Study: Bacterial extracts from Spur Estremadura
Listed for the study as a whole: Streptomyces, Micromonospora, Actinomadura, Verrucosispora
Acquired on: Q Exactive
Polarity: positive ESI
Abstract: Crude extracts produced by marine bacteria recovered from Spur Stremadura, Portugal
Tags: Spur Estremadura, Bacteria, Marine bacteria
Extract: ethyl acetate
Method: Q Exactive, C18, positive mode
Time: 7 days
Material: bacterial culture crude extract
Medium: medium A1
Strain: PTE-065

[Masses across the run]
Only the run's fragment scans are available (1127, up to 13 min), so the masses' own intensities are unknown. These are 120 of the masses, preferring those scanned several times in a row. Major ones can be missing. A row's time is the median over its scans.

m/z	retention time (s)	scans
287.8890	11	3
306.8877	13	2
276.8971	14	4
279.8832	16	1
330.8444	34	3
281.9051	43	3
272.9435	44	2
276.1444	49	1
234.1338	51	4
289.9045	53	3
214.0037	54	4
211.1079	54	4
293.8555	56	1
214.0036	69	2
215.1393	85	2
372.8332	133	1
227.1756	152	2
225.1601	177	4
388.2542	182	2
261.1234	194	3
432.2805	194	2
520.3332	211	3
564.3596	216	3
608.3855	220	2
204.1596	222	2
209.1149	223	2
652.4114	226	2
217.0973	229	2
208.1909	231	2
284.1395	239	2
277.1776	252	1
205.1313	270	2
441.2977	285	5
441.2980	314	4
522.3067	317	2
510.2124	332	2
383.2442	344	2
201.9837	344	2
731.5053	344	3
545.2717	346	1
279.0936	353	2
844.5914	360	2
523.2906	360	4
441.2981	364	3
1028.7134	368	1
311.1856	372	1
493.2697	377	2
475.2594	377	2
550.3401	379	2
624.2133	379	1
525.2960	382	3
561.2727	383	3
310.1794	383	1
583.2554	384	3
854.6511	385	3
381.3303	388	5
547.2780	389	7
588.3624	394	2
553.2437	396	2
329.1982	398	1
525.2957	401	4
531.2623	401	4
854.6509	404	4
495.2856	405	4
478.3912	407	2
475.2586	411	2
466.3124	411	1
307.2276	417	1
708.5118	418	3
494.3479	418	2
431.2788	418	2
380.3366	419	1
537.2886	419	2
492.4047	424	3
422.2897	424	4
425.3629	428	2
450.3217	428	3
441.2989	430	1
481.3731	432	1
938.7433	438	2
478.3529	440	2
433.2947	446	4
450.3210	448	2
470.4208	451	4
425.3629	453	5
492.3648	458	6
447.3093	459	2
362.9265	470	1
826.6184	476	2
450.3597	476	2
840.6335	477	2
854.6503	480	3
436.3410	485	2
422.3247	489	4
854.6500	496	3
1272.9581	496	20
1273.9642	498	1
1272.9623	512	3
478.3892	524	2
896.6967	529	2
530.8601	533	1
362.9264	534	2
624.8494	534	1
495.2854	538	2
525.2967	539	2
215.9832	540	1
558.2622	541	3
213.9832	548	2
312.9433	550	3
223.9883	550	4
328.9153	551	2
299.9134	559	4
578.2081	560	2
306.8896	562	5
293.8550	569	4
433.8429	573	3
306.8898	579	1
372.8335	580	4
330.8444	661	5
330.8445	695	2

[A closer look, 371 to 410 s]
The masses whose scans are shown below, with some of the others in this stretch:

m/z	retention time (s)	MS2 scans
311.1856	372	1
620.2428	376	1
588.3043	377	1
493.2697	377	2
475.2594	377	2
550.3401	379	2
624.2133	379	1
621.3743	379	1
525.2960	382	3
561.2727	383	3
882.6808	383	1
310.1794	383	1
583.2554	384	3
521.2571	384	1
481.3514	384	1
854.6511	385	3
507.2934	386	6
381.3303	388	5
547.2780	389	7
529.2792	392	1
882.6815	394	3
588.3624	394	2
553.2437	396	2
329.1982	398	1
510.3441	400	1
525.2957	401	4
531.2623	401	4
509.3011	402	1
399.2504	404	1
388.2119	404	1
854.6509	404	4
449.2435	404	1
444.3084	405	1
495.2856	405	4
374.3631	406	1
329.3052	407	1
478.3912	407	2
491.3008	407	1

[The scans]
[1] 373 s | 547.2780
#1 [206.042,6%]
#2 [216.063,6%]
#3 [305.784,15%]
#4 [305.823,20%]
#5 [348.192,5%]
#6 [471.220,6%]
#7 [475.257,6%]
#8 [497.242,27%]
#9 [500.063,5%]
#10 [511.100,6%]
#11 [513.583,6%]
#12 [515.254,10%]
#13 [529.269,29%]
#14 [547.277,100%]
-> Tentative composition C30H40N2NaO6+.
Peak formulas, by exact mass:
  206.042: C8H9NNaO4+
  216.063: C10H11NNaO3+
  348.192: C18H29NaO5+•
  475.257: C27H36N2NaO4+ (C3H4O2 lost)
  515.254: C29H36N2NaO5+ (CH4O lost)
  529.269: C30H38N2NaO5+ (H2O lost)
  547.277: C30H40N2NaO6+ (precursor)

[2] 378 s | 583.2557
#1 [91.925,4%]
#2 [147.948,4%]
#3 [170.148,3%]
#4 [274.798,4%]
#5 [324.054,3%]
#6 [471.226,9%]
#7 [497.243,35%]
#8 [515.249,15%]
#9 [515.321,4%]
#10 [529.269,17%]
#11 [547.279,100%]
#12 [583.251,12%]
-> Likely formula C30H41ClN2O6 ([M+Na]+, ion C30H41ClN2NaO6+). Likely class: Prenol lipids.
Chance of each structure for C30H41ClN2O6 [M+Na]+:
  COC(C)C1C(C)CC2C3CC4C=CC(O)=C5C(=O)NC(CCCNC(=O)C=CCC4C3C(O)C(Cl)C21)C5=O (in silico), p=0.14
  other, p=0.86
Peak formulas, by exact mass:
  547.279: C30H40N2NaO6+ (HCl lost)
  583.251: C30H41ClN2NaO6+ (precursor)

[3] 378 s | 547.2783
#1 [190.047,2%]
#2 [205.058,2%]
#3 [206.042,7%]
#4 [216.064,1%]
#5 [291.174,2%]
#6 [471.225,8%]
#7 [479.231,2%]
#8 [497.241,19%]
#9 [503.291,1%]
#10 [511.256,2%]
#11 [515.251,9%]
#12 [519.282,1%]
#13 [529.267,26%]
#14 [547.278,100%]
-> Likely formula C30H40N2O6 ([M+Na]+, ion C30H40N2NaO6+). Another ion of the same compound would help confirm this.
Peak formulas, by exact mass:
  190.047: C8H9NNaO3+
  205.058: C8H10N2NaO3+
  206.042: C8H9NNaO4+
  291.174: C21H23O+
  471.225: C27H32N2NaO4+ (C3H8O2 lost)
  503.291: C29H40N2NaO4+ (CO2 lost)
  515.251: C29H36N2NaO5+ (CH4O lost)
  519.282: C29H40N2NaO5+ (CO lost)
  529.267: C30H38N2NaO5+ (H2O lost)
  547.278: C30H40N2NaO6+ (precursor)

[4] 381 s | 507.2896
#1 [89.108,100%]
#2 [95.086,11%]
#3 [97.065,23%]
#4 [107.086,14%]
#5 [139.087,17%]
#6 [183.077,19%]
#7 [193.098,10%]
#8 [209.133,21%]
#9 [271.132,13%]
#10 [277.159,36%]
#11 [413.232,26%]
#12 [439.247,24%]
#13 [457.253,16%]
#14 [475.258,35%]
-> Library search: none. No formula scored well. Low-mass fragments fit 107.086 C8H11+, 97.065 C6H9O+, 95.086 C7H11+, 89.108 C4H13N2+.

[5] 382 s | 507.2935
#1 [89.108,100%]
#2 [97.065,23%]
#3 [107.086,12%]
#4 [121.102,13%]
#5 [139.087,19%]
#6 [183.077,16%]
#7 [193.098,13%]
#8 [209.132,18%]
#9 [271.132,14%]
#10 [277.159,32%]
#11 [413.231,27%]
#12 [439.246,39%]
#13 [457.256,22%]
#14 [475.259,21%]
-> Tentative composition C28H43O8+. A better scan would help confirm this.
Peak formulas, by exact mass:
  97.065: C6H9O+
  107.086: C8H11+
  121.102: C9H13+
  209.132: C16H17+
  277.159: C20H21O+
  413.231: C25H33O5+
  439.246: C27H35O5+

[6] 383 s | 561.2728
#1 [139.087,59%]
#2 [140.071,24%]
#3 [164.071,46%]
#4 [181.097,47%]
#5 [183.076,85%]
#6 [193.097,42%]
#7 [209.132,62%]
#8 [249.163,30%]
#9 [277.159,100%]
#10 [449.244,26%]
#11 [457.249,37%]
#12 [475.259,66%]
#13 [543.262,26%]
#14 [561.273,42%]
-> Elutes with scan 2, and together they fit one molecule, C30H41ClN2O6, as [M+Na]+ there and [M+H]+ here. So this ion is probably C30H42ClN2O6+.
Peak formulas, by exact mass:
  139.087: C7H11N2O+
  140.071: C7H10NO2+
  164.071: C9H10NO2+
  181.097: C9H13N2O2+
  183.076: C8H11N2O3+
  193.097: C10H13N2O2+
  209.132: C16H17+
  249.163: C19H21+
  277.159: C20H21O+
  543.262: C30H40ClN2O5+ (H2O lost)
  561.273: C30H42ClN2O6+ (precursor)

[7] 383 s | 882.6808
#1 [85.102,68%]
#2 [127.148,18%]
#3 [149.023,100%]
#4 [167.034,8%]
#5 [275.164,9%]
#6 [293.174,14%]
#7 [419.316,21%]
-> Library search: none. No formula scored well. Low-mass fragments fit 127.148 C9H19+, 85.102 C6H13+.

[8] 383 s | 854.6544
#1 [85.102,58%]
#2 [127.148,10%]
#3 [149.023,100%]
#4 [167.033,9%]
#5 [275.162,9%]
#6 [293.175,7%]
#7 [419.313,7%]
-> Tentatively Diisononyl phthalate, CC(C)CCCCCCOC(=O)c1ccccc1C(=O)OCCCCCCC(C)C or a related isomer (C26H42O4, [2M+NH4]+). Another ion of the same compound would help confirm this.
Peak formulas, by exact mass:
  85.102: C6H13+
  127.148: C9H19+
  149.023: C8H5O3+
  167.033: C8H7O4+
  293.175: C17H25O4+

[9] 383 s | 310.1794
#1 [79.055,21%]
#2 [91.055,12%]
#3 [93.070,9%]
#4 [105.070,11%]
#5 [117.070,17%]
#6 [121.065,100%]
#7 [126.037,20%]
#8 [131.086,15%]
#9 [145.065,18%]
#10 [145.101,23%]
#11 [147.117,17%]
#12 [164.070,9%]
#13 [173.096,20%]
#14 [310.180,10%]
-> Tentative composition C20H24NO2+.
Peak formulas, by exact mass:
  79.055: C6H7+
  91.055: C7H7+
  93.070: C7H9+
  105.070: C8H9+
  117.070: C9H9+ (C11H15NO2 lost)
  121.065: C8H9O+ (C12H15NO lost)
  131.086: C10H11+ (C10H13NO2 lost)
  145.065: C10H9O+ (C10H15NO lost)
  145.101: C11H13+ (C9H11NO2 lost)
  147.117: C11H15+ (C9H9NO2 lost)
  164.070: C9H10NO2+ (C11H14 lost)
  173.096: C12H13O+ (C8H11NO lost)
  310.180: C20H24NO2+ (precursor)

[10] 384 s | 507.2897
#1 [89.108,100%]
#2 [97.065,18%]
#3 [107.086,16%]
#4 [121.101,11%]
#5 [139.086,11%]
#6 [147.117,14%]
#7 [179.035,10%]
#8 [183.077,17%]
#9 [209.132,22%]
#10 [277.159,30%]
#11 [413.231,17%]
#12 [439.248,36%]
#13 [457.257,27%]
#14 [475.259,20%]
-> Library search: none. No formula scored well. Low-mass fragments fit 147.117 C11H15+, 121.101 C9H13+, 107.086 C8H11+, 97.065 C6H9O+, 89.108 C4H13N2+.

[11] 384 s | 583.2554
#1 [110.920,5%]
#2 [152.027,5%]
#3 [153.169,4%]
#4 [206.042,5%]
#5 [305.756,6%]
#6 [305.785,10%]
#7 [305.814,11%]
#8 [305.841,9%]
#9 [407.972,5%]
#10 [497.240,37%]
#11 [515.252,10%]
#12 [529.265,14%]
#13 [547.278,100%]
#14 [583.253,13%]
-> Likely formula C30H41ClN2O6 ([M+Na]+, ion C30H41ClN2NaO6+). Likely class: Prenol lipids.
Chance of each structure for C30H41ClN2O6 [M+Na]+:
  COC(C)C1C(C)CC2C3CC4C=CC(O)=C5C(=O)NC(CCCNC(=O)C=CCC4C3C(O)C(Cl)C21)C5=O (in silico), p=0.14
  other, p=0.86
Peak formulas, by exact mass:
  152.027: C8H7ClN+
  206.042: C8H9NNaO4+
  547.278: C30H40N2NaO6+ (HCl lost)
  583.253: C30H41ClN2NaO6+ (precursor)

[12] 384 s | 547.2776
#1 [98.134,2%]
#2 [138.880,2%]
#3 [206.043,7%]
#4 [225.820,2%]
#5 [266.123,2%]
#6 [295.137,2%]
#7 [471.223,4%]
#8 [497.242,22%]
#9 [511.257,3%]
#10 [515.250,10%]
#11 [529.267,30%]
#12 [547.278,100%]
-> Likely formula C30H40N2O6 ([M+Na]+, ion C30H40N2NaO6+). Another ion of the same compound would help confirm this.
Peak formulas, by exact mass:
  206.043: C8H9NNaO4+
  515.250: C29H36N2NaO5+ (CH4O lost)
  529.267: C30H38N2NaO5+ (H2O lost)
  547.278: C30H40N2NaO6+ (precursor)

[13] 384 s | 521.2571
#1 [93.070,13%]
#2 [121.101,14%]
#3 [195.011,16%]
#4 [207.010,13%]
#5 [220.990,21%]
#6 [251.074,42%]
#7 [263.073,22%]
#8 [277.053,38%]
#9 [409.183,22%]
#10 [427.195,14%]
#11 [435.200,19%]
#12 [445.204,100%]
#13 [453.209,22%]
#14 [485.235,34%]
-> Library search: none. Tentative formulas, best first: C28H41O7S+, score 0.81. The first would be C28H40O7S as [M+H]+. Under C28H41O7S+: fragments: 485.235 C28H37O5S+, 453.209 C27H33O4S+, 445.204 C25H33O5S+, 435.200 C27H31O3S+, 427.195 C25H31O4S+, 409.183 C25H29O3S+, 277.053 C14H13O4S+, 263.073 C14H15O3S+, 251.074 C13H15O3S+, 207.010 C10H7O3S+, 195.011 C9H7O3S+, 121.101 C9H13+, 93.070 C7H9+. Precursor loses 2 H2O to 485.235.

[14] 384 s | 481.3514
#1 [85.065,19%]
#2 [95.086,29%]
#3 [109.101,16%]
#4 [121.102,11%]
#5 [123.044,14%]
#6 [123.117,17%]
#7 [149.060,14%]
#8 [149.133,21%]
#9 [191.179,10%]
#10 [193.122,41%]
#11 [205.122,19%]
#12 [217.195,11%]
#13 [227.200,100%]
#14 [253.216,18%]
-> Tentatively Baulamycin A, CCC(=O)C(C)CC(C)CC(C)CCC(O)CC(O)C(CC(C)C)C(O)c1cc(O)cc(O)c1 or a related isomer (C28H48O6, [M+H]+). Likely class: Fatty Acyls.
Chance of each structure for C28H48O6 [M+H]+:
  Baulamycin A, CCC(=O)C(C)CC(C)CC(C)CCC(O)CC(O)C(CC(C)C)C(O)c1cc(O)cc(O)c1, p=0.40
  CCC(=O)C(C)CC(C)CC(C)CCC(O)CC(O)C(C(C)CC)C(O)c1cc(O)cc(O)c1, p=0.08
  other, p=0.52
Peak formulas, by exact mass:
  85.065: C5H9O+
  95.086: C7H11+
  109.101: C8H13+
  121.102: C9H13+
  123.044: C7H7O2+
  123.117: C9H15+
  149.060: C9H9O2+
  149.133: C11H17+
  191.179: C14H23+
  193.122: C12H17O2+
  205.122: C13H17O2+
  217.195: C16H25+
  227.200: C14H27O2+
  253.216: C16H29O2+

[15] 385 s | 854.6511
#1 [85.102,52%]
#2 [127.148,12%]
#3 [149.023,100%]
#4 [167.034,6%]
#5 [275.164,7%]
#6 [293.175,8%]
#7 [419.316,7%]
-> Tentatively Diisononyl phthalate, CC(C)CCCCCCOC(=O)c1ccccc1C(=O)OCCCCCCC(C)C or a related isomer (C26H42O4, [2M+NH4]+). Likely class: Benzene and substituted derivatives. Another ion of the same compound would help confirm this.
Peak formulas, by exact mass:
  85.102: C6H13+
  127.148: C9H19+
  149.023: C8H5O3+
  167.034: C8H7O4+
  275.164: C17H23O3+
  293.175: C17H25O4+
  419.316: C26H43O4+

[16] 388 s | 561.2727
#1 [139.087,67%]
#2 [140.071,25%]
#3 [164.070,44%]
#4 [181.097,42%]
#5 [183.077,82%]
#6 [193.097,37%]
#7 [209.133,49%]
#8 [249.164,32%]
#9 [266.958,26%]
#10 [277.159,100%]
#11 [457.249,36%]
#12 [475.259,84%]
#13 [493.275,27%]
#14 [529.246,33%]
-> Comes out with scan 2, and together they fit one molecule, C30H41ClN2O6, as [M+Na]+ there and [M+H]+ here. So this ion is probably C30H42ClN2O6+.
Peak formulas, by exact mass:
  139.087: C7H11N2O+
  140.071: C7H10NO2+
  164.070: C9H10NO2+
  181.097: C9H13N2O2+
  183.077: C8H11N2O3+
  193.097: C10H13N2O2+
  209.133: C16H17+
  249.164: C19H21+
  277.159: C20H21O+
  529.246: C29H38ClN2O5+ (CH4O lost)

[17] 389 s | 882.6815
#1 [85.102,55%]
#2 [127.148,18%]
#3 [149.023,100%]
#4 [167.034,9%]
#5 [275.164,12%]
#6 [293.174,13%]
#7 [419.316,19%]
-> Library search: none. No formula scored well. Low-mass fragments fit 127.148 C9H19+, 85.102 C6H13+.

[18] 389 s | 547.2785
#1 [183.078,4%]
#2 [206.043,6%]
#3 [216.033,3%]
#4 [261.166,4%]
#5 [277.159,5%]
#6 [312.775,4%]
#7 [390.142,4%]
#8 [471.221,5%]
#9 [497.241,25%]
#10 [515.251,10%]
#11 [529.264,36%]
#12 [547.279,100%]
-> Tentative composition C30H40N2NaO6+. Another ion of the same compound would help confirm this.

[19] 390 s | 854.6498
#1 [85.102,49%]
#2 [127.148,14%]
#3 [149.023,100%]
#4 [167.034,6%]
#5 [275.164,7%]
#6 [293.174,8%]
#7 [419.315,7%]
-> Likely formula C26H42O4 ([2M+NH4]+, ion C52H88NO8+). Another ion of the same compound would help confirm this.
Peak formulas, by exact mass:
  85.102: C6H13+
  127.148: C9H19+
  149.023: C8H5O3+
  167.034: C8H7O4+
  275.164: C17H23O3+
  293.174: C17H25O4+
  419.315: C26H43O4+

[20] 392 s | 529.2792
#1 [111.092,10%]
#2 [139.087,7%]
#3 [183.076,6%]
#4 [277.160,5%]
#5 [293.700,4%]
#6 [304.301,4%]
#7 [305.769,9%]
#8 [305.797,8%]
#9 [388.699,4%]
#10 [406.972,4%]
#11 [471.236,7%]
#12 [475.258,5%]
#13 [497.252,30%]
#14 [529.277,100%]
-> Tentative composition C28H42NaO8+. Another ion of the same compound would help confirm this.

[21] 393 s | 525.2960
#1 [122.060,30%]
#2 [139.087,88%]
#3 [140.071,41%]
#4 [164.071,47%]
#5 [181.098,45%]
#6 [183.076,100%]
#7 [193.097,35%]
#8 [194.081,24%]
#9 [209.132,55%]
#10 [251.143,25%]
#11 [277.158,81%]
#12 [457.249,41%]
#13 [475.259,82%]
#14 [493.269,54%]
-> Likely formula C30H40N2O6 ([M+H]+, ion C30H41N2O6+).
Chance of each structure for C30H40N2O6 [M+H]+:
  Ikarugamycin epoxide, COC(C)C1C(C)CC2C3CC4C=CC(=O)C5=C(O)C(CCCNC(=O)C=CCC4C2C2OC2C31)NC5=O, p=0.11
  COC(C)C1C(C)CC2C3CC4C=CC(=O)C56CC(CCNC(=O)C=CCC4C3C3OC3C21)C(NC5=O)O6, p=0.08
  COC(C)C1C(C)CC2C3CC4C=CC(=O)C5=C(O)C(CCCNC(=O)C=CCC4C3C3OC3C21)NC5=O (in silico), p=0.05
  other, p=0.76
Peak formulas, by exact mass:
  122.060: C7H8NO+
  139.087: C7H11N2O+
  140.071: C7H10NO2+
  164.071: C9H10NO2+
  181.098: C9H13N2O2+
  183.076: C8H11N2O3+
  193.097: C10H13N2O2+
  194.081: C10H12NO3+
  209.132: C16H17+
  251.143: C18H19O+
  277.158: C20H21O+
  457.249: C29H33N2O3+
  475.259: C29H35N2O4+
  493.269: C29H37N2O5+ (CH4O lost)

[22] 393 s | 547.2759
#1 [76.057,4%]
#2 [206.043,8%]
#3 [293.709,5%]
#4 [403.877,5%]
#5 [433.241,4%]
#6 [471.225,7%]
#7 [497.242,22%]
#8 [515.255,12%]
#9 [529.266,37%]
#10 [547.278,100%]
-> Likely formula C30H40N2O6 ([M+Na]+, ion C30H40N2NaO6+). Another ion of the same compound would help confirm this.
Peak formulas, by exact mass:
  206.043: C8H9NNaO4+
  471.225: C27H32N2NaO4+ (C3H8O2 lost)
  515.255: C29H36N2NaO5+ (CH4O lost)
  529.266: C30H38N2NaO5+ (H2O lost)
  547.278: C30H40N2NaO6+ (precursor)

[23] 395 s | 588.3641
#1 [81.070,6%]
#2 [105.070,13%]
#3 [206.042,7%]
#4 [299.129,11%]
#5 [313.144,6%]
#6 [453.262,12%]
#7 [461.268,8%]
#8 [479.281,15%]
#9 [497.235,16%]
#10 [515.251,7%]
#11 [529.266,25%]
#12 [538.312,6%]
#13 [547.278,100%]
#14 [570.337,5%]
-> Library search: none. No formula scored well. Low-mass fragments fit 105.070 C8H9+, 81.070 C6H9+.

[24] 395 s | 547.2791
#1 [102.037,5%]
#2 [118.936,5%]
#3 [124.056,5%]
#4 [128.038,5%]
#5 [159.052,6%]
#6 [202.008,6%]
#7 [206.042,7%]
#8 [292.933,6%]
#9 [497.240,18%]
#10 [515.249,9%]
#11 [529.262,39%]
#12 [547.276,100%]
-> Tentative composition C30H40N2NaO6+. Another ion of the same compound would help confirm this.

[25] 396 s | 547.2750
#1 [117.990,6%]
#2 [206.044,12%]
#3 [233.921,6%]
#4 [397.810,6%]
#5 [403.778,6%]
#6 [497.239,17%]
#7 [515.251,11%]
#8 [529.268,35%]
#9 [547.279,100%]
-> Tentative composition C30H40N2NaO6+. Another ion of the same compound would help confirm this.
Peak formulas, by exact mass:
  117.990: C4HNNaO2+
  206.044: C8H9NNaO4+
  515.251: C29H36N2NaO5+ (CH4O lost)
  529.268: C30H38N2NaO5+ (H2O lost)
  547.279: C30H40N2NaO6+ (precursor)

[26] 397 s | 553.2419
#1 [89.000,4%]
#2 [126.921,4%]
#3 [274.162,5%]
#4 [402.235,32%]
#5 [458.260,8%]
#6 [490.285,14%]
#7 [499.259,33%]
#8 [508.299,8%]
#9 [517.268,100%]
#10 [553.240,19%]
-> Likely formula C29H39ClN2O5 ([M+Na]+, ion C29H39ClN2NaO5+). Another ion of the same compound would help confirm this.
Peak formulas, by exact mass:
  89.000: C4H2NaO+
  274.162: C11H25NNaO5+
  517.268: C29H38N2NaO5+ (HCl lost)
  553.240: C29H39ClN2NaO5+ (precursor)

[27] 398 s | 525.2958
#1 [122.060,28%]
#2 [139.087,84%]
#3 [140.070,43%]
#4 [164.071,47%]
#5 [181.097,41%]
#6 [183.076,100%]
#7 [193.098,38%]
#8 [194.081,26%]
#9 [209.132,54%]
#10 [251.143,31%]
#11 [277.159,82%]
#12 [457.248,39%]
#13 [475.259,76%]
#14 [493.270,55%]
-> Likely formula C30H40N2O6 ([M+H]+, ion C30H41N2O6+).
Chance of each structure for C30H40N2O6 [M+H]+:
  Ikarugamycin epoxide, COC(C)C1C(C)CC2C3CC4C=CC(=O)C5=C(O)C(CCCNC(=O)C=CCC4C2C2OC2C31)NC5=O, p=0.11
  COC(C)C1C(C)CC2C3CC4C=CC(=O)C56CC(CCNC(=O)C=CCC4C3C3OC3C21)C(NC5=O)O6, p=0.08
  COC(C)C1C(C)CC2C3CC4C=CC(=O)C5=C(O)C(CCCNC(=O)C=CCC4C3C3OC3C21)NC5=O (in silico), p=0.05
  other, p=0.76
Peak formulas, by exact mass:
  122.060: C7H8NO+
  139.087: C7H11N2O+
  140.070: C7H10NO2+
  164.071: C9H10NO2+
  181.097: C9H13N2O2+
  183.076: C8H11N2O3+
  193.098: C10H13N2O2+
  194.081: C10H12NO3+
  209.132: C16H17+
  251.143: C18H19O+
  277.159: C20H21O+
  457.248: C29H33N2O3+
  475.259: C29H35N2O4+
  493.270: C29H37N2O5+ (CH4O lost)

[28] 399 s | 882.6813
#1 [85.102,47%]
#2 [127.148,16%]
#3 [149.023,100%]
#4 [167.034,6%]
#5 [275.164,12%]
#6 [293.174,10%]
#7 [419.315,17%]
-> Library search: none. No formula scored well. Low-mass fragments fit 127.148 C9H19+, 85.102 C6H13+.

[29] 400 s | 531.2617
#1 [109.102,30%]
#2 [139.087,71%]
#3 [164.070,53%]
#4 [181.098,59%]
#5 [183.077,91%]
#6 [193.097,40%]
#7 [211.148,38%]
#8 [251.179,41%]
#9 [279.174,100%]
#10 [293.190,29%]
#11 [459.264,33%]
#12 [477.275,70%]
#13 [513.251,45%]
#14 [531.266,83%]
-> Likely formula C29H39ClN2O5 ([M+H]+, ion C29H40ClN2O5+).
Chance of each structure for C29H39ClN2O5 [M+H]+:
  capsimycin D, CCC1C(C)CC2C3CC4C=CC(=O)C5=C(O)C(CCCNC(=O)C=CCC4C3C(O)C(Cl)C12)NC5=O, p=0.25
  pactamide F, CCC1CC2CC3C4CC=CC(=O)NCCCC5NC(=O)C(=C5O)C(=O)C=CC4CCC3C2C1(O)CCl, p=0.12
  other, p=0.63
Peak formulas, by exact mass:
  109.102: C8H13+
  139.087: C7H11N2O+
  164.070: C9H10NO2+
  181.098: C9H13N2O2+
  183.077: C8H11N2O3+
  193.097: C10H13N2O2+
  211.148: C16H19+
  251.179: C19H23+
  279.174: C20H23O+
  477.275: C29H37N2O4+
  513.251: C29H38ClN2O4+ (H2O lost)
  531.266: C29H40ClN2O5+ (precursor)

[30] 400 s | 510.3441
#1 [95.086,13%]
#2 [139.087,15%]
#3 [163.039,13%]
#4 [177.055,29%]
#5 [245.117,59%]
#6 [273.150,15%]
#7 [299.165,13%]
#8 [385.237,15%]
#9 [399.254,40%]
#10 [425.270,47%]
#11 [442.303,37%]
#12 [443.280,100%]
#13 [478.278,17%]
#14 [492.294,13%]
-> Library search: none. No formula scored well. Low-mass fragments fit 139.087 C7H11N2O+, 95.086 C7H11+.

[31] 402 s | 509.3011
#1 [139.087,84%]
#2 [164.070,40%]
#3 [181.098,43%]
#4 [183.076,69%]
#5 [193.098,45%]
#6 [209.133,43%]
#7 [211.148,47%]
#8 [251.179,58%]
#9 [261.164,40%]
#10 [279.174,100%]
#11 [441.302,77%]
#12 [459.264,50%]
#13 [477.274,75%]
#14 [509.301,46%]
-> Formula only (level 4): C30H40N2O5, [M+H]+.
Peak formulas, by exact mass:
  139.087: C7H11N2O+
  164.070: C9H10NO2+
  181.098: C9H13N2O2+
  183.076: C8H11N2O3+
  193.098: C10H13N2O2+
  209.133: C16H17+
  211.148: C16H19+
  251.179: C19H23+
  261.164: C20H21+
  279.174: C20H23O+
  441.302: C28H41O4+ (C2N2O lost)
  459.264: C29H35N2O3+
  477.274: C29H37N2O4+ (CH4O lost)
  509.301: C30H41N2O5+ (precursor)

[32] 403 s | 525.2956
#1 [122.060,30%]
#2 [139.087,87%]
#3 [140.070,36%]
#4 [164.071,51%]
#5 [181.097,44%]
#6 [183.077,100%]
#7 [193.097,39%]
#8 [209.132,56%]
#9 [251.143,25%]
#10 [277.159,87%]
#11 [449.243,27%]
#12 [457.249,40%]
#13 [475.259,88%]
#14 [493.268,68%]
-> Likely formula C30H40N2O6 ([M+H]+, ion C30H41N2O6+). Likely class: Prenol lipids.
Chance of each structure for C30H40N2O6 [M+H]+:
  Ikarugamycin epoxide, COC(C)C1C(C)CC2C3CC4C=CC(=O)C5=C(O)C(CCCNC(=O)C=CCC4C2C2OC2C31)NC5=O, p=0.11
  COC(C)C1C(C)CC2C3CC4C=CC(=O)C56CC(CCNC(=O)C=CCC4C3C3OC3C21)C(NC5=O)O6, p=0.08
  COC(C)C1C(C)CC2C3CC4C=CC(=O)C5=C(O)C(CCCNC(=O)C=CCC4C3C3OC3C21)NC5=O (in silico), p=0.05
  other, p=0.76
Peak formulas, by exact mass:
  122.060: C7H8NO+
  139.087: C7H11N2O+
  140.070: C7H10NO2+
  164.071: C9H10NO2+
  181.097: C9H13N2O2+
  183.077: C8H11N2O3+
  193.097: C10H13N2O2+
  209.132: C16H17+
  251.143: C18H19O+
  277.159: C20H21O+
  449.243: C27H33N2O4+ (C3H8O2 lost)
  457.249: C29H33N2O3+
  475.259: C29H35N2O4+
  493.268: C29H37N2O5+ (CH4O lost)

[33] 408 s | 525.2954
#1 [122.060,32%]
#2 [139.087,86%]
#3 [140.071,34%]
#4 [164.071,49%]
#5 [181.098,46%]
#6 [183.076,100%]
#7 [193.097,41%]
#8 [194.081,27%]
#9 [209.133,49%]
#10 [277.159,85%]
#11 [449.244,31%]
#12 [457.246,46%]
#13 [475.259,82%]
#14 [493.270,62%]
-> Likely formula C30H40N2O6 ([M+H]+, ion C30H41N2O6+).
Chance of each structure for C30H40N2O6 [M+H]+:
  Ikarugamycin epoxide, COC(C)C1C(C)CC2C3CC4C=CC(=O)C5=C(O)C(CCCNC(=O)C=CCC4C2C2OC2C31)NC5=O, p=0.11
  COC(C)C1C(C)CC2C3CC4C=CC(=O)C56CC(CCNC(=O)C=CCC4C3C3OC3C21)C(NC5=O)O6, p=0.08
  COC(C)C1C(C)CC2C3CC4C=CC(=O)C5=C(O)C(CCCNC(=O)C=CCC4C3C3OC3C21)NC5=O (in silico), p=0.05
  other, p=0.76
Peak formulas, by exact mass:
  122.060: C7H8NO+
  139.087: C7H11N2O+
  140.071: C7H10NO2+
  164.071: C9H10NO2+
  181.098: C9H13N2O2+
  183.076: C8H11N2O3+
  193.097: C10H13N2O2+
  194.081: C10H12NO3+
  209.133: C16H17+
  277.159: C20H21O+
  449.244: C27H33N2O4+ (C3H8O2 lost)
  457.246: C26H35NO6+•
  475.259: C29H35N2O4+
  493.270: C29H37N2O5+ (CH4O lost)

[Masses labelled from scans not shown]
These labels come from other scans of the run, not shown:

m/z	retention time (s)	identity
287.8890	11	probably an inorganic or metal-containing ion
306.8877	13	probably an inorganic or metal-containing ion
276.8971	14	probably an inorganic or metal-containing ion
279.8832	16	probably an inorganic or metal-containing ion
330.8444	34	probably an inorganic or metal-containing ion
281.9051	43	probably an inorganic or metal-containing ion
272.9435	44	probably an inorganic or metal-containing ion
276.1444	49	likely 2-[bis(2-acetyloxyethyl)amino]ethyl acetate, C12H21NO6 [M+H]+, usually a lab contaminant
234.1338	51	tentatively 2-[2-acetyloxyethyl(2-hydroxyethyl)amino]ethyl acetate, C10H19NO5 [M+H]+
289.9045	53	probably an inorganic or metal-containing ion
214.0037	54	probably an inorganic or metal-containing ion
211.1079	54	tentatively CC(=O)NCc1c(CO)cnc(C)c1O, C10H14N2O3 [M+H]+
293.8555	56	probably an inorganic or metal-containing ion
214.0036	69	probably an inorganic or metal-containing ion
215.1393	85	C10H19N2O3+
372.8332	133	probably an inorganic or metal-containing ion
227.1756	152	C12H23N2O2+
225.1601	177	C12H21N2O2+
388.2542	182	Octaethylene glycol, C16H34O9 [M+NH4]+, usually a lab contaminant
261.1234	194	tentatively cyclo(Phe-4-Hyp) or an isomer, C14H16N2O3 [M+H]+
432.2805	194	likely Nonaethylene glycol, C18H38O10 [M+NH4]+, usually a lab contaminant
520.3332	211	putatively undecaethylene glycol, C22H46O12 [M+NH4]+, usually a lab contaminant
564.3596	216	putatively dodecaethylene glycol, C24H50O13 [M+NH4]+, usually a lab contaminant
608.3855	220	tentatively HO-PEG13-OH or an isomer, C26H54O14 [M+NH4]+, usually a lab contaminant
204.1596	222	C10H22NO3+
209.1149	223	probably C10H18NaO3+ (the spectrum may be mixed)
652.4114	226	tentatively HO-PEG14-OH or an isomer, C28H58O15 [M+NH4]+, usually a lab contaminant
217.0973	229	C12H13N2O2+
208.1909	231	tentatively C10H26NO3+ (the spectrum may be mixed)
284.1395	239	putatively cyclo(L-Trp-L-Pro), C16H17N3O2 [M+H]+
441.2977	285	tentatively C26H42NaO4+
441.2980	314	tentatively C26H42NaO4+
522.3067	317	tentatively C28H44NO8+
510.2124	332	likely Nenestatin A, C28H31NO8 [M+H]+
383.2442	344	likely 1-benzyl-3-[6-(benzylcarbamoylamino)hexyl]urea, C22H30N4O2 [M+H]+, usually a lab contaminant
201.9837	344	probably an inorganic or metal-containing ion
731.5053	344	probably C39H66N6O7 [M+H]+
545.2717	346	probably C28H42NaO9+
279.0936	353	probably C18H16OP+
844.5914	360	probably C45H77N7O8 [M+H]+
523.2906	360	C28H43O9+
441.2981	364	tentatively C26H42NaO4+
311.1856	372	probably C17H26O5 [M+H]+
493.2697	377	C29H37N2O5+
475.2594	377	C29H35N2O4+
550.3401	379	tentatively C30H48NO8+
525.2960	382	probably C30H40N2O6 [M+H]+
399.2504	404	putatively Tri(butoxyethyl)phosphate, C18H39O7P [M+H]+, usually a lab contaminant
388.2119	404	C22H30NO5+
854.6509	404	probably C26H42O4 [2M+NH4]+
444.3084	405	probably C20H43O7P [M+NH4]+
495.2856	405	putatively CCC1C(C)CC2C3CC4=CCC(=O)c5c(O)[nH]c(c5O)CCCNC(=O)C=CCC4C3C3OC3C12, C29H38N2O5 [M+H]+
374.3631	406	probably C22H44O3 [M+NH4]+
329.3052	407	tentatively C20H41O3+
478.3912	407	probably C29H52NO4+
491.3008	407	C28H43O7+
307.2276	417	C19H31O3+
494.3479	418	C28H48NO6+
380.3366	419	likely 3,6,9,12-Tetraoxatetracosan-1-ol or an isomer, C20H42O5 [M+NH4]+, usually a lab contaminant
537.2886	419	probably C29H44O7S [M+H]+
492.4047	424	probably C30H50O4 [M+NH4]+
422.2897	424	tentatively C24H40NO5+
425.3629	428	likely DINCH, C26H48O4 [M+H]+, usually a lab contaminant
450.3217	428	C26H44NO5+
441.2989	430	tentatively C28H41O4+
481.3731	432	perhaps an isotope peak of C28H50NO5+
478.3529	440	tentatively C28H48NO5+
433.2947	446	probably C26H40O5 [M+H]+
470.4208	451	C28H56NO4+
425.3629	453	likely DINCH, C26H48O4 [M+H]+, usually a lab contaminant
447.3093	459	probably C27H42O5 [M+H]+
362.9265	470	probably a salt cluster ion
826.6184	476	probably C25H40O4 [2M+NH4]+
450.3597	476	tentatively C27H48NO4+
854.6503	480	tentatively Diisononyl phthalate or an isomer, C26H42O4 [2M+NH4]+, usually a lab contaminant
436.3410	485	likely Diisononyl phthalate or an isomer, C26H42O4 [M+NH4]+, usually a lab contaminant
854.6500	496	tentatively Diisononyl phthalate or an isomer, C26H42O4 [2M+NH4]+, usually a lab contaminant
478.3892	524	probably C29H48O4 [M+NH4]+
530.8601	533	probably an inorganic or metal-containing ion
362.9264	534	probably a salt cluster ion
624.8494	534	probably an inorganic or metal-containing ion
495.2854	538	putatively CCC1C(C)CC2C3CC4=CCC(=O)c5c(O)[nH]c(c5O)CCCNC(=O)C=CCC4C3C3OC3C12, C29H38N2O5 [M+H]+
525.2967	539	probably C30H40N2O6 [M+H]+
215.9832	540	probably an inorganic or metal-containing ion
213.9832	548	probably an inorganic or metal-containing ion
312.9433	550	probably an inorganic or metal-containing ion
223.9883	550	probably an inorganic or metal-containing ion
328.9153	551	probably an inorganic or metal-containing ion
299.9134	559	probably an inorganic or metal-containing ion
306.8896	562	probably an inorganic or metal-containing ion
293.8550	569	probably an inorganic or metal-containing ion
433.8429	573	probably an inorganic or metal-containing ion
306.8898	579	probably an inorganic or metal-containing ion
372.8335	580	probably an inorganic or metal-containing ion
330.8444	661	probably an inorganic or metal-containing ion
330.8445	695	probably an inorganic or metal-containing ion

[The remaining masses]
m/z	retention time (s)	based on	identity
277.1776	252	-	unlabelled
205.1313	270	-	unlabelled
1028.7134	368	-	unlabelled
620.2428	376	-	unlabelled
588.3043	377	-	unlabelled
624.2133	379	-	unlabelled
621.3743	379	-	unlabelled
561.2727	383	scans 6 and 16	probably C30H41ClN2O6 [M+H]+
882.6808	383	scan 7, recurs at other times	unlabelled (perhaps background, or a peak's tail)
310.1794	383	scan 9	tentatively C20H24NO2+
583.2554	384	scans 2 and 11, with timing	probably [M+Na]+ of the molecule that gives 561.2727 (C30H41ClN2O6)
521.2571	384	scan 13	unlabelled
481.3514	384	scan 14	tentatively Baulamycin A or an isomer, C28H48O6 [M+H]+
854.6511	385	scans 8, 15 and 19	tentatively Diisononyl phthalate or an isomer, C26H42O4 [2M+NH4]+, usually a lab contaminant
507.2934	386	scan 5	tentatively C28H43O8+
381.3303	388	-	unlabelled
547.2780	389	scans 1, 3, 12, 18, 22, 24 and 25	probably C30H40N2O6 [M+Na]+
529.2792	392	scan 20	tentatively C28H42NaO8+
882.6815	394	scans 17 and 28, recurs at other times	unlabelled (perhaps background, or a peak's tail)
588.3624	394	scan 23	unlabelled
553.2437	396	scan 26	probably C29H39ClN2O5 [M+Na]+
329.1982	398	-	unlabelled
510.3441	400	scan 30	unlabelled
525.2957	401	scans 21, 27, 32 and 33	probably C30H40N2O6 [M+H]+
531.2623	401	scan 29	probably C29H39ClN2O5 [M+H]+
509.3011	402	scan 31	probably C30H40N2O5 [M+H]+
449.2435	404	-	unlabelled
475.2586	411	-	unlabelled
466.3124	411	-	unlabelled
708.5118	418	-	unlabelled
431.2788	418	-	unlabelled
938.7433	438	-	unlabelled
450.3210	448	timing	probably [M+NH4]+ of the molecule that gives 433.2947 (C26H40O5)
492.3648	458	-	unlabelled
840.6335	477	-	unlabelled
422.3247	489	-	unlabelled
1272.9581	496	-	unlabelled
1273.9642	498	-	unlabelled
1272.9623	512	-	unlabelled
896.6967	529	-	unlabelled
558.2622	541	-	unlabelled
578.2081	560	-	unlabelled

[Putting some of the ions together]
- At 383 s, 2 masses probably come from one molecule, C30H41ClN2O6: 561.2727 [M+H]+ and 583.2554 [M+Na]+.
- At 446 s, 2 masses probably come from one molecule, C26H40O5: 433.2947 [M+H]+ and 450.3210 [M+NH4]+.